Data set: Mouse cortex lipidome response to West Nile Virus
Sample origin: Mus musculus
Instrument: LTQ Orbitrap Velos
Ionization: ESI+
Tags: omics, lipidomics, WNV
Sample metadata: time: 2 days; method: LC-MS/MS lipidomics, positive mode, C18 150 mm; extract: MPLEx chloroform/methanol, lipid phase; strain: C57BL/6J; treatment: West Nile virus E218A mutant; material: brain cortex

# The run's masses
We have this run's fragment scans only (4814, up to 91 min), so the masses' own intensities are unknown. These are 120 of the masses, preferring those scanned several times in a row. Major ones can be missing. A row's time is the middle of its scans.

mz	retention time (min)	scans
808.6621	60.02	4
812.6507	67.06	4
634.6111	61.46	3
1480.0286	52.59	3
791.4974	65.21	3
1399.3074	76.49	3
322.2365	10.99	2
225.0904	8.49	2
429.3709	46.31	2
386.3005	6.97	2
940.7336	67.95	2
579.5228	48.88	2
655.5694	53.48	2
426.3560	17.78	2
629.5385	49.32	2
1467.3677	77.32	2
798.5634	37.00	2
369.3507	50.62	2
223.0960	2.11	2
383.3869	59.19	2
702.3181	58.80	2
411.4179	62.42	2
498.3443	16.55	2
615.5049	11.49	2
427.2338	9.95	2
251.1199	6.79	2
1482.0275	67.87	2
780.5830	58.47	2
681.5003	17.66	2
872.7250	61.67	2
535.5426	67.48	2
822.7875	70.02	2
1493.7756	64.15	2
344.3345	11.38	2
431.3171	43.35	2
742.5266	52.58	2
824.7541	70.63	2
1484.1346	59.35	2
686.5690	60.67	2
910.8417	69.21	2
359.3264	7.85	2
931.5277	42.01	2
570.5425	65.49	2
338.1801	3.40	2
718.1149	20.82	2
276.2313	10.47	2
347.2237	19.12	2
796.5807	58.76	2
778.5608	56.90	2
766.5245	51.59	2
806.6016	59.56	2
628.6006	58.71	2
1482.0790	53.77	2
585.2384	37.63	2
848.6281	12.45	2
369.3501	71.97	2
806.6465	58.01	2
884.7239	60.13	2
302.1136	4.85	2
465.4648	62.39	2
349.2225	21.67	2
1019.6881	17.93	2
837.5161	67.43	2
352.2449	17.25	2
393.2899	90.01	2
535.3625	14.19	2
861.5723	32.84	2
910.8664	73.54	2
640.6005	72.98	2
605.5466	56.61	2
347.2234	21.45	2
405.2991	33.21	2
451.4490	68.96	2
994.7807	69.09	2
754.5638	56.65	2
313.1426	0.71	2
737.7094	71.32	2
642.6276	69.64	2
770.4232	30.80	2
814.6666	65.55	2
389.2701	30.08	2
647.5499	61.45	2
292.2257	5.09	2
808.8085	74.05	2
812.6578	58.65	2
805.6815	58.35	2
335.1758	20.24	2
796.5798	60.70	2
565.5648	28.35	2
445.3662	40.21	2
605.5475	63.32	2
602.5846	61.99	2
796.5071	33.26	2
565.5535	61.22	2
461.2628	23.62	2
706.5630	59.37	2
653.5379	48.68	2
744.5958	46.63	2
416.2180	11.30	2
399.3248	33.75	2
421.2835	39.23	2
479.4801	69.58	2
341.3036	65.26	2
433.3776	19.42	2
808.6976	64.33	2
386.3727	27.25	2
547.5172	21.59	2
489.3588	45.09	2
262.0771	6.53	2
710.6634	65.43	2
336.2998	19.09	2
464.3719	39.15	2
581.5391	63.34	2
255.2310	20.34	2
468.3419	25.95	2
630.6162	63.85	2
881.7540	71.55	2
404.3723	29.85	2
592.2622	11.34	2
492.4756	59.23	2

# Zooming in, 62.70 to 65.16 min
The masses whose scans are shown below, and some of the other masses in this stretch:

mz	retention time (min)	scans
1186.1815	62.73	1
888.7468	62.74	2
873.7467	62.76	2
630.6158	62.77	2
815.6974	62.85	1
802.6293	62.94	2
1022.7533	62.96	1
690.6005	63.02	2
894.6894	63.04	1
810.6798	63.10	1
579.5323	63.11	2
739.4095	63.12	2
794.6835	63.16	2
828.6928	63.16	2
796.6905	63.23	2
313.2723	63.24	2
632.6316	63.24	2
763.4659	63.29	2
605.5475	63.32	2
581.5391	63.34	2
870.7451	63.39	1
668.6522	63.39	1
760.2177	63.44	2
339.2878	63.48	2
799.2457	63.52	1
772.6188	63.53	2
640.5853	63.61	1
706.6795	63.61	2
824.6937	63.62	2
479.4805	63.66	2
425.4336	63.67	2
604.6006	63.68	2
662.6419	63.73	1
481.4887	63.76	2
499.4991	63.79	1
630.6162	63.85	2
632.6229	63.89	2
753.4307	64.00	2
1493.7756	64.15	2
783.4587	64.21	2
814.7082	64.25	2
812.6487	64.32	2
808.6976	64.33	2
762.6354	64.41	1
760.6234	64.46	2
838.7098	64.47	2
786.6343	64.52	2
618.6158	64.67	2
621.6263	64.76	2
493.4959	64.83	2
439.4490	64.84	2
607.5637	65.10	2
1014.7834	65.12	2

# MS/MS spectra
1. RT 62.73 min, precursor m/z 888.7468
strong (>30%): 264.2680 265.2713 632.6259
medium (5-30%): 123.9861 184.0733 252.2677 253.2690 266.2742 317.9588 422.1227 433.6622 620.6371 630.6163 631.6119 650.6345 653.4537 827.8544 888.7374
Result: Tentatively the lipid HexCer 45:0;O4 (C51H101NO10, [M+H]+).

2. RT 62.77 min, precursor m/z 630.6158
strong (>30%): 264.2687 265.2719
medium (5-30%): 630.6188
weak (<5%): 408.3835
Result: Cer 18:1;O2/24:1, C42H81NO3, [M+H-H2O]+; ceramide by its class-specific fragments.
Peak assignments: 264.2687 C18H34N+; 630.6188 C42H80NO2+ precursor

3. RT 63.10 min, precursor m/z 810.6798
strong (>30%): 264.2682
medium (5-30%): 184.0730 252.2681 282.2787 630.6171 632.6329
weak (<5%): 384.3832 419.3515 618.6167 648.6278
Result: Fragments are those of a hexosylceramide. Mass fits HexCer 18:1;O2/24:1, C48H91NO8, as [M+H]+.
Peak assignments: 252.2681 C17H34N+; 264.2682 C18H34N+; 282.2787 C18H36NO+; 630.6171 C42H80NO2+ loss of C6H12O6; 632.6329 C42H82NO2+ loss of C6H10O6

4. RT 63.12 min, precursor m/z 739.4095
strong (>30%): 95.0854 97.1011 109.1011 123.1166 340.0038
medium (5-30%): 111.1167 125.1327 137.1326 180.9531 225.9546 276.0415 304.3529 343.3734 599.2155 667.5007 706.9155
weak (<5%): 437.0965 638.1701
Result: Low-mass fragments fit 137.1326 C10H17+, 125.1327 C9H17+, 123.1166 C9H15+, 111.1167 C8H15+, 109.1011 C8H13+, 97.1011 C7H13+, 95.0854 C7H11+.

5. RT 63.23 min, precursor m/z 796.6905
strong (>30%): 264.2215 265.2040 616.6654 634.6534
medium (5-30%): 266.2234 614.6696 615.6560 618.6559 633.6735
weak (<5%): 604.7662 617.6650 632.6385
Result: Best ion formula, uncertain: C48H92NO7+. The selected precursor is its M+2 isotope peak.

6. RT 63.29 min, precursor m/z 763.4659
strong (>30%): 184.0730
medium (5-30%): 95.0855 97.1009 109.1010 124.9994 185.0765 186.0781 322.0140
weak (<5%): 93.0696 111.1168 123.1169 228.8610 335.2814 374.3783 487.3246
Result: Low-mass fragments fit 109.1010 C8H13+, 97.1009 C7H13+, 95.0855 C7H11+.

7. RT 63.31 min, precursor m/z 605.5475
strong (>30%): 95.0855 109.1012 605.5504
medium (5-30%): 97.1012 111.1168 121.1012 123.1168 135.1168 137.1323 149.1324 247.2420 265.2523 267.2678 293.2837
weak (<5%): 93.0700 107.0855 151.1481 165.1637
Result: Likely formula C39H74O5 ([M+H-H2O]+, ion C39H73O4+). Estimated probability 0.95. Class: Glycerolipids.
Peak assignments: 93.0700 C7H9+; 95.0855 C7H11+; 97.1012 C7H13+; 107.0855 C8H11+; 109.1012 C8H13+; 111.1168 C8H15+; 121.1012 C9H13+; 123.1168 C9H15+; 135.1168 C10H15+; 137.1323 C10H17+; 149.1324 C11H17+; 151.1481 C11H19+; 165.1637 C12H21+; 247.2420 C18H31+; 265.2523 C18H33O+; 267.2678 C18H35O+; 293.2837 C20H37O+; 605.5504 C39H73O4+ precursor

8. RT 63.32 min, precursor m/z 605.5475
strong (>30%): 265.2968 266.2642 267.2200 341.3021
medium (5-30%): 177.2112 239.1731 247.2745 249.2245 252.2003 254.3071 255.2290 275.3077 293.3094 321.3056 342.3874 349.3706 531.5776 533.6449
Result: Best ion formula, uncertain: C39H73O4+.

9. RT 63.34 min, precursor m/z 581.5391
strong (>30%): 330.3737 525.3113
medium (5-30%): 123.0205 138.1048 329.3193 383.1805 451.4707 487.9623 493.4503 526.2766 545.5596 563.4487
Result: Best ion formula, uncertain: C37H71O4+. The selected precursor is its M+2 isotope peak.

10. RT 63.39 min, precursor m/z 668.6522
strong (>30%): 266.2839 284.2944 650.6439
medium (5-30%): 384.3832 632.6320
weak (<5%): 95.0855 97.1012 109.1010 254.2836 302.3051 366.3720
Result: Likely formula C42H85NO4 ([M+H]+, ion C42H86NO4+). Estimated probability 1.00. Class: Sphingolipids.
Peak assignments: 95.0855 C7H11+; 254.2836 C17H36N+; 266.2839 C18H36N+; 284.2944 C18H38NO+; 384.3832 C24H50NO2+; 632.6320 C42H82NO2+ loss of 2 H2O; 650.6439 C42H84NO3+ loss of H2O

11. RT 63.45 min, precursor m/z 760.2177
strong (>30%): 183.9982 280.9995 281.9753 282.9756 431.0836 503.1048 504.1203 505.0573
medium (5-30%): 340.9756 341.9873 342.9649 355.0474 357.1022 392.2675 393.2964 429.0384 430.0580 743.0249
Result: Likely siloxane background ion. This scan alone may not settle the call. Estimated probability 0.93.

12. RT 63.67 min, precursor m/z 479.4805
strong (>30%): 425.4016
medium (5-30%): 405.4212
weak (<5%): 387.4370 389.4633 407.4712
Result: Best ion formula, uncertain: C32H63O2+. This scan alone may not settle the call. Much of the strong signal is not assigned to this ion.

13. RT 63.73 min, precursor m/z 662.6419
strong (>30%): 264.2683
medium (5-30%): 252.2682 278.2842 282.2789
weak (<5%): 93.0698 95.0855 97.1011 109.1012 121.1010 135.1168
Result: [M+H]+ of Cer 18:1;O2/25:1, C43H83NO3 (rule-based lipid annotation).
Peak assignments: 95.0855 C7H11+; 252.2682 C17H34N+; 264.2683 C18H34N+; 278.2842 C19H36N+; 282.2789 C18H36NO+

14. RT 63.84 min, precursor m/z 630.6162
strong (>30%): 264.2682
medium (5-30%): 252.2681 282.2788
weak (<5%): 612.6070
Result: Tentatively the lipid Cer 42:2;O2 (C42H81NO3, [M+H-H2O]+). Estimated probability 0.51.
Peak assignments: 252.2681 C17H34N+; 264.2682 C18H34N+; 282.2788 C18H36NO+

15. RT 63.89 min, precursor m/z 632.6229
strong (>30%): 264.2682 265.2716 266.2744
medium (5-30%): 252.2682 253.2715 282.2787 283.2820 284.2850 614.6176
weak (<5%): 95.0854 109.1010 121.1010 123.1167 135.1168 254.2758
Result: Best ion formula, uncertain: C42H80NO2+. The selected precursor is its M+2 isotope peak.

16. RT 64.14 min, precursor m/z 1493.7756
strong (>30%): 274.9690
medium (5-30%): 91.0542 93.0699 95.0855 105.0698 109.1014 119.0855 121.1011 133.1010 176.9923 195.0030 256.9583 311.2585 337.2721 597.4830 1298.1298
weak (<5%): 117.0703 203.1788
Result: Low-mass fragments fit 133.1010 C10H13+, 121.1011 C9H13+, 119.0855 C9H11+, 109.1014 C8H13+, 105.0698 C8H9+, 95.0855 C7H11+, 93.0699 C7H9+, 91.0542 C7H7+.

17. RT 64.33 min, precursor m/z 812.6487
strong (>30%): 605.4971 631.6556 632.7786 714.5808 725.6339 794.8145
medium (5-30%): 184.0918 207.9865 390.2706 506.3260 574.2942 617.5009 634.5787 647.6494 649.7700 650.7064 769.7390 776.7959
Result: Composition C47H91NO7P+; not identified further. This scan alone may not settle the call.

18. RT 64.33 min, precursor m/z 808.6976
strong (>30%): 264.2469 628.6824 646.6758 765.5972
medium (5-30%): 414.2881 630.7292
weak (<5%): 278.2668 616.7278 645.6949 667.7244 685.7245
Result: Composition C49H94NO7+; not identified further. This scan alone may not settle the call.

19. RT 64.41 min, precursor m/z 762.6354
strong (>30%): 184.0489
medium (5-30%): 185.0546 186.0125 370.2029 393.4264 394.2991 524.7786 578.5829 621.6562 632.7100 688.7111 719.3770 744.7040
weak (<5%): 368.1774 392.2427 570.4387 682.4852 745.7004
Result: Best ion formula, uncertain: C43H89NO7P+. Estimated probability 0.69. Class: Glycerophospholipids.
Peak assignments: 621.6562 C42H85O2+ loss of CH4NO5P

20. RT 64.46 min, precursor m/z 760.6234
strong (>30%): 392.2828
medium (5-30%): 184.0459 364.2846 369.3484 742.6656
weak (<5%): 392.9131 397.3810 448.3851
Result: Likely formula C43H86NO7P ([M+H]+, ion C43H87NO7P+). Estimated probability 0.92. Class: Glycerophospholipids. This scan alone may not settle the call.
Peak assignments: 364.2846 C22H38NO3+; 397.3810 C29H49+

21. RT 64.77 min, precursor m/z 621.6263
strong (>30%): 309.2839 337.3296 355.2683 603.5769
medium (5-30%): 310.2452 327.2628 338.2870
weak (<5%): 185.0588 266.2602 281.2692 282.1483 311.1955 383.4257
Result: Composition C40H81N2O2+; not identified further. This scan alone may not settle the call. Much of the strong signal is not assigned to this ion.

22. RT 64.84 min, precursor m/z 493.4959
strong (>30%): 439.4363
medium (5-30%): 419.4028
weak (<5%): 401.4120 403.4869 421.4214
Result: Best ion formula, uncertain: C33H65O2+. Another ion of the same compound would help confirm this. Much of the strong signal is not assigned to this ion.

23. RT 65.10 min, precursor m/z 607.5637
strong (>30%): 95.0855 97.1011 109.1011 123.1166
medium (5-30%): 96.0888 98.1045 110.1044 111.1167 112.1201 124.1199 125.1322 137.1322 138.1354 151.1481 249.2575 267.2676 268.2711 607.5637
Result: Composition C39H75O4+; not identified further. Estimated probability 1.00.
Peak assignments: 95.0855 C7H11+; 97.1011 C7H13+; 109.1011 C8H13+; 111.1167 C8H15+; 123.1166 C9H15+; 125.1322 C9H17+; 137.1322 C10H17+; 151.1481 C11H19+; 249.2575 C18H33+; 267.2676 C18H35O+; 607.5637 C39H75O4+ precursor

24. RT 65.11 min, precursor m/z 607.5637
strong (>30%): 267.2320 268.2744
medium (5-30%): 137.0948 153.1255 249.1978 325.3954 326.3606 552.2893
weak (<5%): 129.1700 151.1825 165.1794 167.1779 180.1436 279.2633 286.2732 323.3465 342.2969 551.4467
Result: Composition C39H75O4+; not identified further. This scan alone may not settle the call. Estimated probability 0.98.
Peak assignments: 267.2320 C17H31O2+

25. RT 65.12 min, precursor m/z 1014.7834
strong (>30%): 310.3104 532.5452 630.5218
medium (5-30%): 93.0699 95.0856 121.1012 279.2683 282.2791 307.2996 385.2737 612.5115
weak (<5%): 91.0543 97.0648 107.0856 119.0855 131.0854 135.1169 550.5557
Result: Low-mass fragments fit 121.1012 C9H13+, 95.0856 C7H11+, 93.0699 C7H9+.

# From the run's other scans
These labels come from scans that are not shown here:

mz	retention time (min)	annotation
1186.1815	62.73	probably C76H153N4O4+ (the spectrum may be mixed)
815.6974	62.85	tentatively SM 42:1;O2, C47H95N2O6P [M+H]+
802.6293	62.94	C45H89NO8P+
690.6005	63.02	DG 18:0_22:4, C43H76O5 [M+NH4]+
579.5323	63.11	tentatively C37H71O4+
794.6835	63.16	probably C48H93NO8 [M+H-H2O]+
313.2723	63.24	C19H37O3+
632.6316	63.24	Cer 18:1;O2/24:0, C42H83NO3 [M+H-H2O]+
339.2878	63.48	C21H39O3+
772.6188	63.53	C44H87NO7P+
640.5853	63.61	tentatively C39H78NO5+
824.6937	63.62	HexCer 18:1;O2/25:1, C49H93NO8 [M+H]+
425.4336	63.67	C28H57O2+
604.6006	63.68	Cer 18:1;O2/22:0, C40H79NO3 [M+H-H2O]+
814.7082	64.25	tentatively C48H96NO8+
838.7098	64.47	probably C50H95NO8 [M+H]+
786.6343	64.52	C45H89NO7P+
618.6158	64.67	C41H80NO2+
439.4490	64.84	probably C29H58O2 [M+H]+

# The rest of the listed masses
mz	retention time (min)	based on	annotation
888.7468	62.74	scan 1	tentatively HexCer 45:0;O4, C51H101NO10 [M+H]+
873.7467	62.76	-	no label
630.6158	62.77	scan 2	Cer 18:1;O2/24:1, C42H81NO3 [M+H-H2O]+
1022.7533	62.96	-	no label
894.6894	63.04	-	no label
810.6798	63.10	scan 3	HexCer 18:1;O2/24:1, C48H91NO8 [M+H]+
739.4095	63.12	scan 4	no label
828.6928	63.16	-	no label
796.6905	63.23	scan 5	perhaps an isotope peak of C48H92NO7+
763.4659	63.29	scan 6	no label
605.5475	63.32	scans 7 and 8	probably C39H74O5 [M+H-H2O]+
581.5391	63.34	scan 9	perhaps an isotope peak of C37H71O4+
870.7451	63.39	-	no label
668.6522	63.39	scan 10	probably C42H85NO4 [M+H]+
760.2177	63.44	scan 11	probably a siloxane background ion
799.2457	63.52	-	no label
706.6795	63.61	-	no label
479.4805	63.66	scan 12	tentatively C32H63O2+ (the spectrum may be mixed)
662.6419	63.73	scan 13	Cer 18:1;O2/25:1, C43H83NO3 [M+H]+
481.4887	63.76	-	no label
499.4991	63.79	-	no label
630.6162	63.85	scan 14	tentatively Cer 42:2;O2, C42H81NO3 [M+H-H2O]+
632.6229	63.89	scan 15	perhaps an isotope peak of C42H80NO2+
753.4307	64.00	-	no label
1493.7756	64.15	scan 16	no label
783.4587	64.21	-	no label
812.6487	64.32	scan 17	probably C47H91NO7P+
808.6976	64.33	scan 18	probably C49H94NO7+
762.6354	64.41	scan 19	tentatively C43H89NO7P+
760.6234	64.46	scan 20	probably C43H86NO7P [M+H]+
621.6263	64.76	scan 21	probably C40H81N2O2+ (the spectrum may be mixed)
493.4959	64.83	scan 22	tentatively C33H65O2+ (the spectrum may be mixed)
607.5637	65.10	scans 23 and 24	C39H75O4+
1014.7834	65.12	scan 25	no label